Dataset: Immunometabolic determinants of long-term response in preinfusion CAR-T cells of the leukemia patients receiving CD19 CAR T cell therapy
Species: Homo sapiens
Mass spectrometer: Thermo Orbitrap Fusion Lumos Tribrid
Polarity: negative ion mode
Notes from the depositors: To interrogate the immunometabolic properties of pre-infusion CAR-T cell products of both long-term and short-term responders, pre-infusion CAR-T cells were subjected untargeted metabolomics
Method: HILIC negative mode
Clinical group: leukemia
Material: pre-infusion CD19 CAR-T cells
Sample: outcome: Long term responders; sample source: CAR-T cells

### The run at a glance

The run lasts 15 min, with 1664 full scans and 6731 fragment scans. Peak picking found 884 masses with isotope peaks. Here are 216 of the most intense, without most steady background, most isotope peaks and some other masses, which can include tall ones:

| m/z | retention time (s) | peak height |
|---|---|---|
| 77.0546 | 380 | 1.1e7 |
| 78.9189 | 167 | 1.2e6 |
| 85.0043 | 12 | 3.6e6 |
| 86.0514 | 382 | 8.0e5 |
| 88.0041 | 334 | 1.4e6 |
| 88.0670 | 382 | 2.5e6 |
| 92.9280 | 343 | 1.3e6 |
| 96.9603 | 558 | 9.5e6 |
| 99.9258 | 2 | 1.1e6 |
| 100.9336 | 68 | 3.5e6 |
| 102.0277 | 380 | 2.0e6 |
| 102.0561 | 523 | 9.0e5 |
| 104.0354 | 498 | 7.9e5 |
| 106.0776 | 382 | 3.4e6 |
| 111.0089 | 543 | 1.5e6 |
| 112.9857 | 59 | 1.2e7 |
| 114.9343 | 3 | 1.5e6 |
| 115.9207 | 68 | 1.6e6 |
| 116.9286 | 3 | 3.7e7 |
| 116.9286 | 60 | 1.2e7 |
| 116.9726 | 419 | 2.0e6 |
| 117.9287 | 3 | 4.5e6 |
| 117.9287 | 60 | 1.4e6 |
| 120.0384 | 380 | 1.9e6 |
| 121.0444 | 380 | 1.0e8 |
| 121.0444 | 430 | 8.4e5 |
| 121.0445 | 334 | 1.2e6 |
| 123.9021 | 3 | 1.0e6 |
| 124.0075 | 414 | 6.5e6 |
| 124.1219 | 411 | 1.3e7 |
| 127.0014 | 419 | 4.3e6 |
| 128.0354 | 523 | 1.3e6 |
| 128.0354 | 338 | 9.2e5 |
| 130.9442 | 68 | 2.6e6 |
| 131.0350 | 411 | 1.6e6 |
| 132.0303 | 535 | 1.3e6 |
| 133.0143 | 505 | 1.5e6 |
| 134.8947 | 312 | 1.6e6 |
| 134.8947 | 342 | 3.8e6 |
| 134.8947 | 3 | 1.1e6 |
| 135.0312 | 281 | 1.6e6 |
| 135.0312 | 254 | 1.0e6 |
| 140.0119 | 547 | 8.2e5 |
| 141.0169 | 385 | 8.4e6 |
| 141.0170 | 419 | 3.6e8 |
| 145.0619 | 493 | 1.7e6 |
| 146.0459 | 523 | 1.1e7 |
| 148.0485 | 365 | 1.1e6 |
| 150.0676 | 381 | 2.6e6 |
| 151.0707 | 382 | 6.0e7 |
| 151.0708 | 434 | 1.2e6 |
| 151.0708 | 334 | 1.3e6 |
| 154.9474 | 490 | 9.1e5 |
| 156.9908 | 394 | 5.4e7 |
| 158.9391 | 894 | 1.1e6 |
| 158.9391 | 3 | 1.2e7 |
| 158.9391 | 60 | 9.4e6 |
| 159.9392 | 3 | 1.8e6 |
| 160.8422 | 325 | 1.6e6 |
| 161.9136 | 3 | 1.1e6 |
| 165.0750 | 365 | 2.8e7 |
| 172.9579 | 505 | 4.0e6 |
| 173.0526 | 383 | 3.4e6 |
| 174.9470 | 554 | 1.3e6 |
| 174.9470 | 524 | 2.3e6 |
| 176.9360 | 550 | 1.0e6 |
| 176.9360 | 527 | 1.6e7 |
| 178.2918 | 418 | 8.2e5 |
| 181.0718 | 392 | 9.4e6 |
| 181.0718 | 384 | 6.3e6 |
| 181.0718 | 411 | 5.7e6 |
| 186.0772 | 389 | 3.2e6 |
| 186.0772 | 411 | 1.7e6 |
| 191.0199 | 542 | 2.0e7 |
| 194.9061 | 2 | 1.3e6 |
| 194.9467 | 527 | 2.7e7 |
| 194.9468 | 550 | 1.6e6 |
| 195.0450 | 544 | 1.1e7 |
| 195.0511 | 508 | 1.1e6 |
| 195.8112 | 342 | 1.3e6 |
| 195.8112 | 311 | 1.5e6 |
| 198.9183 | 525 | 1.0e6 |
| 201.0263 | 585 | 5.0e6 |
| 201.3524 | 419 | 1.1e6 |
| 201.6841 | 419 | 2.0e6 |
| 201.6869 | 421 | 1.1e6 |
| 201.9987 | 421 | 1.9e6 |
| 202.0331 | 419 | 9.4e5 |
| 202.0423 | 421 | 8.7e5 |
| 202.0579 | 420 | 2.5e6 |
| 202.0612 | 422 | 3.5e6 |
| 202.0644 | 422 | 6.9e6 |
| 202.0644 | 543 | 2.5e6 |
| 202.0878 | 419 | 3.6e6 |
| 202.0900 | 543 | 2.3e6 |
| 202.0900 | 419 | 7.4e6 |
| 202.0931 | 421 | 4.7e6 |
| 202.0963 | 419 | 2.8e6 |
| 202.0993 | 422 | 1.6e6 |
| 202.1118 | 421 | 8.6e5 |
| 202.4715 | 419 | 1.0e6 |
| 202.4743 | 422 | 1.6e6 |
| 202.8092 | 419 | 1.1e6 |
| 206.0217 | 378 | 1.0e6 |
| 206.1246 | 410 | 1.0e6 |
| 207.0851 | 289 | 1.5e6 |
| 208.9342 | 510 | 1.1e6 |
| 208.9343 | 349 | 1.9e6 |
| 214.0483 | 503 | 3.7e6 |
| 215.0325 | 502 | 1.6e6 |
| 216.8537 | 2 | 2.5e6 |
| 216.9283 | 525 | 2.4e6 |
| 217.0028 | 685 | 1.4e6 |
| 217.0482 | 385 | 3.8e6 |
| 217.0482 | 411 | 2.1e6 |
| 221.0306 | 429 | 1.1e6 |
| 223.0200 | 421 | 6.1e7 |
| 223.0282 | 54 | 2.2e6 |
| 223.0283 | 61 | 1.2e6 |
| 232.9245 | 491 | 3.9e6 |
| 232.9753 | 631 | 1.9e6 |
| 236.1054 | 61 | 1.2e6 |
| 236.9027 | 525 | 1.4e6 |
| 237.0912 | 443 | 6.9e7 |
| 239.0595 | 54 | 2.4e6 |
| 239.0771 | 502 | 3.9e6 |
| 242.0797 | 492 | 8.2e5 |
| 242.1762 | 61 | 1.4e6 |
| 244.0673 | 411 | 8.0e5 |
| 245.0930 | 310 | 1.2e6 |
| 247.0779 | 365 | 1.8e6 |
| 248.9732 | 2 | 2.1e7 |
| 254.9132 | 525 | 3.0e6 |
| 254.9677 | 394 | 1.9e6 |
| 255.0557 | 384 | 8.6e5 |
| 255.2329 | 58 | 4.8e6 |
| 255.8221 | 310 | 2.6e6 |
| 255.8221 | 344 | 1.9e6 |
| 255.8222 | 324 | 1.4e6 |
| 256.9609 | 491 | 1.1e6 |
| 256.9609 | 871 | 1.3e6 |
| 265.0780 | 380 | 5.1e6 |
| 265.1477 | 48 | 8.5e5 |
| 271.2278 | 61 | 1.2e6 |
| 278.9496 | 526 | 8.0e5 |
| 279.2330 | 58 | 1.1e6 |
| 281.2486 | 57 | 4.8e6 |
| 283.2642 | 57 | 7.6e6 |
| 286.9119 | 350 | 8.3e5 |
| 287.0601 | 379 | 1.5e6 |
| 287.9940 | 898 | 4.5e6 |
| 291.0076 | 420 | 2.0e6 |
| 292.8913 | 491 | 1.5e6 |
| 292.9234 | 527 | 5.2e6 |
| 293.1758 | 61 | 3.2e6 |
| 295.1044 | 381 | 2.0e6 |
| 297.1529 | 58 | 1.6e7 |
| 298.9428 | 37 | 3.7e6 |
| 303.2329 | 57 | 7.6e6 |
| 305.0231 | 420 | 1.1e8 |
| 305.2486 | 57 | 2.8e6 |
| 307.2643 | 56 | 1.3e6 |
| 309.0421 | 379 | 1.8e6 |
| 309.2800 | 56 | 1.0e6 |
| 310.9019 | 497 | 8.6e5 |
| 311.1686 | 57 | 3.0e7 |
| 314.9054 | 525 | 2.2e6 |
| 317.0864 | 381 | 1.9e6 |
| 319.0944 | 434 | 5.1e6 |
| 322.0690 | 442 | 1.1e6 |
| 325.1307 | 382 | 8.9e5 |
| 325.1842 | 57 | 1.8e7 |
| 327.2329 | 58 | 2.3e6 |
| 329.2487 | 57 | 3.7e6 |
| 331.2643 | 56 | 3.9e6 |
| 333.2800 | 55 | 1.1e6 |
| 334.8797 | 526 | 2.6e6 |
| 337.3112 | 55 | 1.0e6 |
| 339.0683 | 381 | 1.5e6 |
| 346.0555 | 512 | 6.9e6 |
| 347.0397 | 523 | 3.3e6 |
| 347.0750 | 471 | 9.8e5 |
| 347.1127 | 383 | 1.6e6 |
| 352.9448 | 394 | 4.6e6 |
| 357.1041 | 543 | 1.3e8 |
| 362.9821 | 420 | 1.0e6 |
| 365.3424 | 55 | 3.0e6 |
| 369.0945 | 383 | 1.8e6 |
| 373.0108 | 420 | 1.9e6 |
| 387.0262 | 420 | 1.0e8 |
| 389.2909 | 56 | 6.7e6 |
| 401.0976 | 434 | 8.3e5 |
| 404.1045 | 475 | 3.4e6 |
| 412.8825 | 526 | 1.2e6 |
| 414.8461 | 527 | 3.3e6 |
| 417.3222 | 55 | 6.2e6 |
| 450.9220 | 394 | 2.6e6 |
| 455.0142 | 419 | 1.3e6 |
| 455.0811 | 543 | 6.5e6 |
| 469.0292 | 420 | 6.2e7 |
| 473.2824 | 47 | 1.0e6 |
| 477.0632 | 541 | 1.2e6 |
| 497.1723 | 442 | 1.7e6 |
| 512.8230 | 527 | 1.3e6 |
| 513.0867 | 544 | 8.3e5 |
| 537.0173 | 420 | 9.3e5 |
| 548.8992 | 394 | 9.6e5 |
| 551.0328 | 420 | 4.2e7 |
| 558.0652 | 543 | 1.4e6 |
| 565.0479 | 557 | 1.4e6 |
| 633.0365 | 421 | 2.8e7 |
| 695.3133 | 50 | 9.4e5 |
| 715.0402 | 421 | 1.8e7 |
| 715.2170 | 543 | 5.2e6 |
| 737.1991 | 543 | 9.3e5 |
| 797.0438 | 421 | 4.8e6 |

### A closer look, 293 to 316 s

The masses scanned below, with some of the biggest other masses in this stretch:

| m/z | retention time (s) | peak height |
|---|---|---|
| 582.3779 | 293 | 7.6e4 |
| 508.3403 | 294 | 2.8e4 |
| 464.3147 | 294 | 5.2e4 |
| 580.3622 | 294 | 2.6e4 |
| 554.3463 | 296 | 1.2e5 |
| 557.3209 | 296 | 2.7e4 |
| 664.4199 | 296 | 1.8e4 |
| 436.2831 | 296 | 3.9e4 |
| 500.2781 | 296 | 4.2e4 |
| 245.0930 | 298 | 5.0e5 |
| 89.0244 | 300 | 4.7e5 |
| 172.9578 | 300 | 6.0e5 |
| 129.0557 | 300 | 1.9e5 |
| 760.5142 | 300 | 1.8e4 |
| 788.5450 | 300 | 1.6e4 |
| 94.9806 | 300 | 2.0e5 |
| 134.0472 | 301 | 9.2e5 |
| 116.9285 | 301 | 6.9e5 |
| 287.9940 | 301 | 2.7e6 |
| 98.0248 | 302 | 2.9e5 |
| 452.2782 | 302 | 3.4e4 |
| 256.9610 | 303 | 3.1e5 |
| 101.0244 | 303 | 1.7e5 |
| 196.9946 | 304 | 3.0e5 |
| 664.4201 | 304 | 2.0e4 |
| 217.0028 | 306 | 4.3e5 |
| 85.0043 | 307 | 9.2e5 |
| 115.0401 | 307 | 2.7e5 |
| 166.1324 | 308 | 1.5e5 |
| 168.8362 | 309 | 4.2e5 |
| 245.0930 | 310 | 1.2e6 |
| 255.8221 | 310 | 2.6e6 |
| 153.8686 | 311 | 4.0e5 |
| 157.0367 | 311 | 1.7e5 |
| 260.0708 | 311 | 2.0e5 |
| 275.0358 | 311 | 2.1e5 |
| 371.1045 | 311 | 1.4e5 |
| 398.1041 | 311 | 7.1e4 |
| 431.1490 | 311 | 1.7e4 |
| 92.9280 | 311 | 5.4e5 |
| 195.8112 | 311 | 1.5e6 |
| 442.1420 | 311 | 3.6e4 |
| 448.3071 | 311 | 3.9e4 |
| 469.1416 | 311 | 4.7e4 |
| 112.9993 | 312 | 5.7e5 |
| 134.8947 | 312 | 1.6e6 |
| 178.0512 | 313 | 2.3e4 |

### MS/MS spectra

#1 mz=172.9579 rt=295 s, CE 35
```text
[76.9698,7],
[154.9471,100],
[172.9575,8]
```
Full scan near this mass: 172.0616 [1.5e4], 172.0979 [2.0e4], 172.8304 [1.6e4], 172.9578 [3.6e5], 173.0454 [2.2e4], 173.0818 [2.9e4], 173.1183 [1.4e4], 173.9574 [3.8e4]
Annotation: Likely inorganic or metal-containing ion. (p = 0.80)

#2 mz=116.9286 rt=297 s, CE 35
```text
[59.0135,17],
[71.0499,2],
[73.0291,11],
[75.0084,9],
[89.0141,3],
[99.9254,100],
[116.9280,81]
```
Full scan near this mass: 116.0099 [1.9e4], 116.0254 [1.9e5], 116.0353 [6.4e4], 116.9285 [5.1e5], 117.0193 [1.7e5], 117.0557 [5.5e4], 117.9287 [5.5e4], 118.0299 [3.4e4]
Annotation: Likely inorganic or metal-containing ion. This scan alone may not settle the call. (p = 0.78)

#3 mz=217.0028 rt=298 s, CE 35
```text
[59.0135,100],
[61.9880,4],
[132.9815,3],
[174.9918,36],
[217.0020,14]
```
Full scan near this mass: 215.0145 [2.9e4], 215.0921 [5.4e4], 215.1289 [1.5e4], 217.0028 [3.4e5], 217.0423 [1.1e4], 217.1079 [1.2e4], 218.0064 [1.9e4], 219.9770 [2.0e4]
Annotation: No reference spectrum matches. No confident formula. Neutral losses: C2H2O to 174.9918. By mass alone: 59.0135 C2H3O2-.

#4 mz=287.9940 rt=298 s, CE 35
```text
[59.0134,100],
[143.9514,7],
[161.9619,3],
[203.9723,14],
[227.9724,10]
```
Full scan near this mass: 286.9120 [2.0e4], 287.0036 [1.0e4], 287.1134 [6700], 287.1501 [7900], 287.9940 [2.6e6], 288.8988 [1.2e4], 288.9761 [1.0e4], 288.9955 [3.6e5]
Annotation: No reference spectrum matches. Candidate ion formulas, none certain: C8H6N3O7S- 0.11. Neutral losses: C2H4O2 to 227.9724. By mass alone: 59.0134 C2H3O2-.

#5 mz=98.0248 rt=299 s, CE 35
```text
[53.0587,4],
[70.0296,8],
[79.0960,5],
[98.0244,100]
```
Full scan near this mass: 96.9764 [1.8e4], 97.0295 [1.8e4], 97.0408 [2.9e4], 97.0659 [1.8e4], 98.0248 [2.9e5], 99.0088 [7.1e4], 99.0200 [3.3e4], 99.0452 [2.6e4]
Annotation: Likely formula C4H5NO2 ([M-H]-, ion C4H4NO2-).

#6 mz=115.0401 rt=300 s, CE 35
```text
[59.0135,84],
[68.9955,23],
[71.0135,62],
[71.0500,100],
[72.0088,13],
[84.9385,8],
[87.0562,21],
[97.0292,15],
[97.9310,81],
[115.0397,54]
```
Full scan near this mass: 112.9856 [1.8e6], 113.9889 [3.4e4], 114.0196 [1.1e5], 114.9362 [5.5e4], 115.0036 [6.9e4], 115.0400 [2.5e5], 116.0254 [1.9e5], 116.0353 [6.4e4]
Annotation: The ion is C5H7O3-. (p = 1.00).
Peaks:
- 115.0397 precursor
- 97.0292 C5H5O2- (H2O lost)
- 71.0500 C4H7O- (CO2 lost)
- 71.0135 C3H3O2- (C2H4O lost)
- 59.0135 C2H3O2- (C3H4O lost)

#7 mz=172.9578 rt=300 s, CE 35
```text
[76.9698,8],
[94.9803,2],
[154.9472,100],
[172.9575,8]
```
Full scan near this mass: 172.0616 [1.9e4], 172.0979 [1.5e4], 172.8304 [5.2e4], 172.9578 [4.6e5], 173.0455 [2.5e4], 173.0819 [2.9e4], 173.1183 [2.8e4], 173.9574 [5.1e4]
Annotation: Likely inorganic or metal-containing ion. (p = 0.80)

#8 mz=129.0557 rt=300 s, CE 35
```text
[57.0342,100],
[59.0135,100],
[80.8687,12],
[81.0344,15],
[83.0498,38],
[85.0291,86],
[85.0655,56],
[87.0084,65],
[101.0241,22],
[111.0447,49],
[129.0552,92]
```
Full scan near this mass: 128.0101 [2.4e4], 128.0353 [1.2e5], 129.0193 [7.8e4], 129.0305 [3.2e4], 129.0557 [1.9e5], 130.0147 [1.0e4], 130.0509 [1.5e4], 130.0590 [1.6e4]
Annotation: The ion is C6H9O3-. (p = 1.00).
Peaks:
- 129.0552 precursor
- 111.0447 C6H7O2- (H2O lost)
- 101.0241 C4H5O3- (C2H4 lost)
- 87.0084 C3H3O3- (C3H6 lost)
- 85.0655 C5H9O- (CO2 lost)
- 85.0291 C4H5O2- (C2H4O lost)
- 83.0498 C5H7O- (CH2O2 lost)
- 81.0344 C5H5O- (CH4O2 lost)
- 59.0135 C2H3O2- (C4H6O lost)
- 57.0342 C3H5O- (C3H4O2 lost)

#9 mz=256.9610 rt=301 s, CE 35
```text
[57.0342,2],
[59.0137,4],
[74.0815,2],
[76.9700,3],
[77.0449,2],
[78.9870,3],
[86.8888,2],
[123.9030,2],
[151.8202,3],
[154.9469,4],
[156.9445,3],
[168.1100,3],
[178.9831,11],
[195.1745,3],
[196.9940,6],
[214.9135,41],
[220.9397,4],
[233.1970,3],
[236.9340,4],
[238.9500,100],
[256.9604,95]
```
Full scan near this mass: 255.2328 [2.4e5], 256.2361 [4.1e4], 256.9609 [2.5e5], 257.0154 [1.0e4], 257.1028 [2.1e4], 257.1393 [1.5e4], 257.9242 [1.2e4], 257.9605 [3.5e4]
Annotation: Likely inorganic or metal-containing ion. (p = 0.80)

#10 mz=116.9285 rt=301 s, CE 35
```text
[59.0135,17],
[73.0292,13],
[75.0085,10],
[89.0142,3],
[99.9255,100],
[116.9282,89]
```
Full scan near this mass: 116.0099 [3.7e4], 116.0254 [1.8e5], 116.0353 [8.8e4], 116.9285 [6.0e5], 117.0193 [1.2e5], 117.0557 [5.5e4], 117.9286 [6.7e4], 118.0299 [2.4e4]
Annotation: Likely inorganic or metal-containing ion. This scan alone may not settle the call. (p = 0.78)

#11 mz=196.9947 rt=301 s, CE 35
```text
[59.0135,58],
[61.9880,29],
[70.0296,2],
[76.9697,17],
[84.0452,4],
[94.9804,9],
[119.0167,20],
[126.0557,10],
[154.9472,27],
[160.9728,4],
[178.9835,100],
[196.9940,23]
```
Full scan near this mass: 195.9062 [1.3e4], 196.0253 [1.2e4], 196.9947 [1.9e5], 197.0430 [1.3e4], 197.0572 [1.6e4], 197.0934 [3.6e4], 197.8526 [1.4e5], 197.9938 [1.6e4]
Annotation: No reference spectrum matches. Candidate ion formulas, none certain: C5H9O4S2- 0.79. If C5H9O4S2-: assigned product ions: 178.9835 C5H7O3S2-, 154.9472 C2H3O4S2-, 119.0167 C4H7O2S-, 94.9804 CH3O3S-, 76.9697 CHO2S-, 59.0135 C2H3O2-. Neutral losses: H2O to 178.9835, C3H6 to 154.9472.

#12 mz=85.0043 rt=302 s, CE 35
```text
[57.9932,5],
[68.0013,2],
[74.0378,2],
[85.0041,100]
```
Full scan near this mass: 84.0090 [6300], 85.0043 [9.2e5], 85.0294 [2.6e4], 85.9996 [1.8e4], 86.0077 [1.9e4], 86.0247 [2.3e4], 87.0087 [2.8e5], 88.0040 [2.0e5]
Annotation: Likely formula C2H2N2O2 ([M-H]-, ion C2HN2O2-). (p = 0.94).
Peaks:
- 85.0041 precursor
- 68.0013 C2N2O-•
- 57.9932 CNO2- (HCN lost)

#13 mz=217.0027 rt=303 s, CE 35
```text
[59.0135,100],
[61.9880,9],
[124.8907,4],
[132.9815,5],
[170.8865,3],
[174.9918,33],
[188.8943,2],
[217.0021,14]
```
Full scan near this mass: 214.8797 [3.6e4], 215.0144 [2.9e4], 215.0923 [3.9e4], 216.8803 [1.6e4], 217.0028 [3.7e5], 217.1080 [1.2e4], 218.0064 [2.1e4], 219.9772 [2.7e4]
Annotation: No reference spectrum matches. No confident formula. Neutral losses: C2H2O to 174.9918. By mass alone: 59.0135 C2H3O2-.

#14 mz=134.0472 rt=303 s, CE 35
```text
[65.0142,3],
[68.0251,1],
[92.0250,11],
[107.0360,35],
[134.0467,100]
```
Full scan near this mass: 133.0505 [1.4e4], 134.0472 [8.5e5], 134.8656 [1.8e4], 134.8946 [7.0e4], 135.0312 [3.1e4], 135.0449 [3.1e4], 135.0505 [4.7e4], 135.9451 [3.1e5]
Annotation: Adenine, Nc1nc[nH]c2ncnc1-2; C5H5N5, [M-H]-. No standard was run. (p = 0.95).
Ranked candidates for C5H5N5 [M-H]-:
- Adenine, Nc1nc[nH]c2ncnc1-2 (95%)
- other (5%)
Peaks:
- 134.0467 precursor
- 107.0360 C4H3N4- (HCN lost)
- 92.0250 C4H2N3- (CH2N2 lost)
- 65.0142 C3HN2- (C2H3N3 lost)

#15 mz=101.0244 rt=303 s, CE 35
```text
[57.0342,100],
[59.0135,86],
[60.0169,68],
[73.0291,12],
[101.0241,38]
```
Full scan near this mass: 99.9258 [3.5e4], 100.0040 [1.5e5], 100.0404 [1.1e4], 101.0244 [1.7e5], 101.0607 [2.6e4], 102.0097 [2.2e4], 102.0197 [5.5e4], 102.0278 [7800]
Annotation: The ion is C4H5O3-. (p = 1.00).
Peaks:
- 101.0241 precursor
- 73.0291 C3H5O2- (CO lost)
- 59.0135 C2H3O2- (C2H2O lost)
- 57.0342 C3H5O- (CO2 lost)

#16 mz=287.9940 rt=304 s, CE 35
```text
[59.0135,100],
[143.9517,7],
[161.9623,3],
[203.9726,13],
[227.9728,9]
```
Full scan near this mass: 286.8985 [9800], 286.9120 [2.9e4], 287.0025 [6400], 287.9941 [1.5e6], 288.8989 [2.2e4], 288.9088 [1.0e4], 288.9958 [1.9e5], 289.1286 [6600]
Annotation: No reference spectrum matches. Candidate ion formulas, none certain: C8H6N3O7S- 0.12; C8H8N3O5P2- 0.11. By mass alone: 59.0135 C2H3O2-.

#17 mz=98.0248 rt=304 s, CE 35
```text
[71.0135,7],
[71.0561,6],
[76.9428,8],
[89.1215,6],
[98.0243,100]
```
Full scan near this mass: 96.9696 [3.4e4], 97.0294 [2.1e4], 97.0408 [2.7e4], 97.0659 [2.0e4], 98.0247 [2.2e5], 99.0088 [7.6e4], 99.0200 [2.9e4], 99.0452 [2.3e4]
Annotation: Likely formula C4H5NO2 ([M-H]-, ion C4H4NO2-).

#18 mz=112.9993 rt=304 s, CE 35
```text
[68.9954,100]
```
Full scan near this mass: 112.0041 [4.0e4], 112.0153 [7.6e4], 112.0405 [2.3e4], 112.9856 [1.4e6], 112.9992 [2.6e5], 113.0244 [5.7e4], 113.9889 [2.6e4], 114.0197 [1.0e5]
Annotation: Ion formula probably C3HN2O3-. This scan alone may not settle the call. Some main peaks are unassigned, so the spectrum may be mixed. The spectrum may be mixed.

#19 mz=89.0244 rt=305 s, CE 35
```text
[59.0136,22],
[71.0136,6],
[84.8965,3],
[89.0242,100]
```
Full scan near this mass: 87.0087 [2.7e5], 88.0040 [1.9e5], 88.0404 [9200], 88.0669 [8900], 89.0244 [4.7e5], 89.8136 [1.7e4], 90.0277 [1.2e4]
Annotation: Likely formula C3H6O3 ([M-H]-, ion C3H5O3-). (p = 0.91).
Ranked candidates for C3H6O3 [M-H]-:
- Dihydroxyacetone, O=C(CO)CO (36%)
- cyclopropane-1,1,2-triol, OC1CC1(O)O (10%)
- 3-(hydroxymethyl)oxiran-2-ol, OCC1OC1O (10%)
- other (44%)
Peaks:
- 89.0242 precursor
- 71.0136 C3H3O2- (H2O lost)
- 59.0136 C2H3O2- (CH2O lost)

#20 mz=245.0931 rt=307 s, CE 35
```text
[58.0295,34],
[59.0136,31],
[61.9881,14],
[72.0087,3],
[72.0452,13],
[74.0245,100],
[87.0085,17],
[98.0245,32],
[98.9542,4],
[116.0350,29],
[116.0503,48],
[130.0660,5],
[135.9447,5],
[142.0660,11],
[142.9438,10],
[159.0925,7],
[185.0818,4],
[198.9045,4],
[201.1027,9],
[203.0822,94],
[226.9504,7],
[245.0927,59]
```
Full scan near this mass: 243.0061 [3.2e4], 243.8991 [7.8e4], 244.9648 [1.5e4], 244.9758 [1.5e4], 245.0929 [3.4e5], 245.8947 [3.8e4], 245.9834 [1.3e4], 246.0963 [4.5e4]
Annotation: N-Acetyltryptophan, C13H14N2O3, [M-H]-, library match (level 2). SMILES CC(O)=NC(Cc1c[nH]c2ccccc12)C(=O)O Isomers are not excluded. Compound class: Organic acids and derivatives / Carboxylic acids and derivatives.
Peaks:
- 245.0927 precursor
- 203.0822 C11H11N2O2- (C2H2O lost)
- 201.1027 C12H13N2O- (CO2 lost)
- 159.0925 C10H11N2- (C3H2O3 lost)
- 142.0660 C10H8N- (C3H5NO3 lost)
- 130.0660 C9H8N- (*Cc1c[nH]c2ccccc12)
- 116.0503 C8H6N- (*c1c[nH]c2ccccc12)
- 116.0350 C4H6NO3- (*C(N=C(C)O)C(=O)O)
- 98.0245 C4H4NO2- (C9H9NO lost)
- 74.0245 C2H4NO2- glycinate
- 72.0452 C3H6NO- (C10H7NO2 lost)
- 72.0087 C2H2NO2- (C11H11NO lost)
- 58.0295 C2H4NO- (C11H9NO2 lost)

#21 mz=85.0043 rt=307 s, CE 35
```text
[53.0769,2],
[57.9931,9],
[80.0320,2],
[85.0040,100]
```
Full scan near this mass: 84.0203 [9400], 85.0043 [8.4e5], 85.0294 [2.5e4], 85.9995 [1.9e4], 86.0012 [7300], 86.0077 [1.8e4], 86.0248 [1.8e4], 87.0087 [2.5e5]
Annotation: Likely formula C2H2N2O2 ([M-H]-, ion C2HN2O2-). (p = 0.93).
Ranked candidates for C2H2N2O2 [M-H]-:
- 1-cyano-N-hydroxyformamide, N#CC(=O)NO (14%)
- other (86%)
Peaks:
- 85.0040 precursor
- 57.9931 CNO2- (HCN lost)

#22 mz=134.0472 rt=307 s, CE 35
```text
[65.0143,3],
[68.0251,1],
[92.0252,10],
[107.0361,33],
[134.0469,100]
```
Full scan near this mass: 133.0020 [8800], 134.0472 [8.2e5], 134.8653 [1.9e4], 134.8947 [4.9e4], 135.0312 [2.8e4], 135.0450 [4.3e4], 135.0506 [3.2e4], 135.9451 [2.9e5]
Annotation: Level 2: Adenine | C5H5N5 | [M-H]- | Nc1ncnc2[nH]cnc12 A positional isomer or stereoisomer could give the same spectrum. Belongs to Organoheterocyclic compounds > Imidazopyrimidines.
Peaks:
- 134.0469 precursor
- 107.0361 C4H3N4- (HCN lost)
- 92.0252 C4H2N3- (CH2N2 lost)
- 65.0143 C3HN2- (C2H3N3 lost)

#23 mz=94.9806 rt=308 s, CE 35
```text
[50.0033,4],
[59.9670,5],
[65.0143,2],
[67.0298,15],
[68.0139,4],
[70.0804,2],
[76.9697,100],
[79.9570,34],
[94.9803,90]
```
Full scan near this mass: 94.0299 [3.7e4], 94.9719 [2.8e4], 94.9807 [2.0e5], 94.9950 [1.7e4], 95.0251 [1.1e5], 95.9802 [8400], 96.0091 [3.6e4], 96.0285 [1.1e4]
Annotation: The ion is CH3O3S-. Possibly formed in the source. (p = 0.94).
Peaks:
- 94.9803 precursor
- 76.9697 CHO2S- (H2O lost)

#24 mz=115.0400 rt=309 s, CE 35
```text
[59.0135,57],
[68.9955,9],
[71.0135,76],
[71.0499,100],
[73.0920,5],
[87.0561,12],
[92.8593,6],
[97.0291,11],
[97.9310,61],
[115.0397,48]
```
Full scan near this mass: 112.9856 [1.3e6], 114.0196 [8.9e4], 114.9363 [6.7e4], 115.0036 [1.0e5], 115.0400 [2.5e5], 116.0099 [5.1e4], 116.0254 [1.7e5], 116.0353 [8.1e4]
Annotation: The ion is C5H7O3-. (p = 1.00).
Peaks:
- 115.0397 precursor
- 97.0291 C5H5O2- (H2O lost)
- 71.0499 C4H7O- (CO2 lost)
- 71.0135 C3H3O2- (C2H4O lost)
- 59.0135 C2H3O2- (C3H4O lost)

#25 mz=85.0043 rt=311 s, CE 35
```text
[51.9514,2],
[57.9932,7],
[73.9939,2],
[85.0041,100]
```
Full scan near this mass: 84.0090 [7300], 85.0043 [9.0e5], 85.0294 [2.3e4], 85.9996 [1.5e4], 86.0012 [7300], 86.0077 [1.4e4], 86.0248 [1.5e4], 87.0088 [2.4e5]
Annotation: Likely formula C2H2N2O2 ([M-H]-, ion C2HN2O2-). (p = 0.94).
Ranked candidates for C2H2N2O2 [M-H]-:
- 1-cyano-N-hydroxyformamide, N#CC(=O)NO (14%)
- other (86%)
Peaks:
- 85.0041 precursor
- 57.9932 CNO2- (HCN lost)

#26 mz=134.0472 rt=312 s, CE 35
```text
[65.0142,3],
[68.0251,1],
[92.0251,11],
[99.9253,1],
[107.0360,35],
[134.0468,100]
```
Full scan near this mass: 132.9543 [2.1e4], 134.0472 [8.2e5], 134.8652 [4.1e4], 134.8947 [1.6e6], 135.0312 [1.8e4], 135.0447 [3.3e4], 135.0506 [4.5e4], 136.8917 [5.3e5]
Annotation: The ion is C5H4N5-. (p = 1.00).
Peaks:
- 134.0468 precursor
- 107.0360 C4H3N4- (HCN lost)
- 92.0251 C4H2N3- (CH2N2 lost)
- 65.0142 C3HN2- (C2H3N3 lost)

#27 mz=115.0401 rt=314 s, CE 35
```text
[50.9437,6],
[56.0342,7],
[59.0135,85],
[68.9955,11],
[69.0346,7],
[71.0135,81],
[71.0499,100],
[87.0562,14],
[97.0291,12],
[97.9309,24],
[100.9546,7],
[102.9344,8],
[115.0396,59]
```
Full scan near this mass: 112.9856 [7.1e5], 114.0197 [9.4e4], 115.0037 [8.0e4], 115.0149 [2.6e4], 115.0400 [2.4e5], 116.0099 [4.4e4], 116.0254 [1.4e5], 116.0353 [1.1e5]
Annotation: The ion is C5H7O3-. (p = 1.00).
Peaks:
- 115.0396 precursor
- 97.0291 C5H5O2- (H2O lost)
- 71.0499 C4H7O- (CO2 lost)
- 71.0135 C3H3O2- (C2H4O lost)
- 69.0346 C4H5O- (CH2O2 lost)
- 59.0135 C2H3O2- (C3H4O lost)

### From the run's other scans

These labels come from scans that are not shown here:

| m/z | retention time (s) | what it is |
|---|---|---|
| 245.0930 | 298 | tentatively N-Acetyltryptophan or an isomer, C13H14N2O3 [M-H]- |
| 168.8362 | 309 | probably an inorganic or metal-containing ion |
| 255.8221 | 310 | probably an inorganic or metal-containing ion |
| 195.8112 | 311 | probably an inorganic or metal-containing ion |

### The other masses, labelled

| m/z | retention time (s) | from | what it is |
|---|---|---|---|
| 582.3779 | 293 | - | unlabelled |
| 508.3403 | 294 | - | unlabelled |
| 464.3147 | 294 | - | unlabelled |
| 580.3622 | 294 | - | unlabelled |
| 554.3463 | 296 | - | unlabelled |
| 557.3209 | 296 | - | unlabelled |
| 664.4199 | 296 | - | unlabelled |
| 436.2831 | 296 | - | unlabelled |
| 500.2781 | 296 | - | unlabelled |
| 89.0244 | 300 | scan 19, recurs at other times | probably C3H6O3 [M-H]- (perhaps background, or a peak's tail) |
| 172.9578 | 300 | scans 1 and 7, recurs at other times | probably an inorganic or metal-containing ion (perhaps background, or a peak's tail) |
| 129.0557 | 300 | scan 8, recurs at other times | C6H9O3- (perhaps background, or a peak's tail) |
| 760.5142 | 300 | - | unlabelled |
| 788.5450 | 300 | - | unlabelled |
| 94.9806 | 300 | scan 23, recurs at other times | probably CH3O3S- (perhaps background, or a peak's tail) |
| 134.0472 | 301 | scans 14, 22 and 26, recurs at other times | Adenine, C5H5N5 [M-H]- (perhaps background, or a peak's tail) |
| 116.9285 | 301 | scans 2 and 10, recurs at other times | probably an inorganic or metal-containing ion (perhaps background, or a peak's tail) |
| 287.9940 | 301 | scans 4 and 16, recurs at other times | unlabelled (perhaps background, or a peak's tail) |
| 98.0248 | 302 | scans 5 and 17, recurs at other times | probably C4H5NO2 [M-H]- (perhaps background, or a peak's tail) |
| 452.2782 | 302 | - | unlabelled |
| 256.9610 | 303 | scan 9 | probably an inorganic or metal-containing ion |
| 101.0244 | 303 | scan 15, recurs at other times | C4H5O3- (perhaps background, or a peak's tail) |
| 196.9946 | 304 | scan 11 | unlabelled |
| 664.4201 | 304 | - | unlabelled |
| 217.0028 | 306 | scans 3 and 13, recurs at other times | unlabelled (perhaps background, or a peak's tail) |
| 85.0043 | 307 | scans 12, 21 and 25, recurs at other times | probably C2H2N2O2 [M-H]- (perhaps background, or a peak's tail) |
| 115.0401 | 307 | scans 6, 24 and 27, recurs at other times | C5H7O3- (perhaps background, or a peak's tail) |
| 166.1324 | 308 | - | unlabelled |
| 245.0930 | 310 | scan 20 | putatively N-Acetyltryptophan, C13H14N2O3 [M-H]- |
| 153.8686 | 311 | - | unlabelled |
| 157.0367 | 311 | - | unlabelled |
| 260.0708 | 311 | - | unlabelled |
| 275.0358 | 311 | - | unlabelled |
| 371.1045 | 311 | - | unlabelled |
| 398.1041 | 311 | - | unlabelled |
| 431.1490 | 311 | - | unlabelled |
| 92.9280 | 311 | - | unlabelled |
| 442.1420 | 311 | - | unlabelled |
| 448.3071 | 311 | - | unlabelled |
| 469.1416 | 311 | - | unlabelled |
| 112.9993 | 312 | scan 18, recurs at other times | tentatively C3HN2O3- (the spectrum may be mixed) (perhaps background, or a peak's tail) |
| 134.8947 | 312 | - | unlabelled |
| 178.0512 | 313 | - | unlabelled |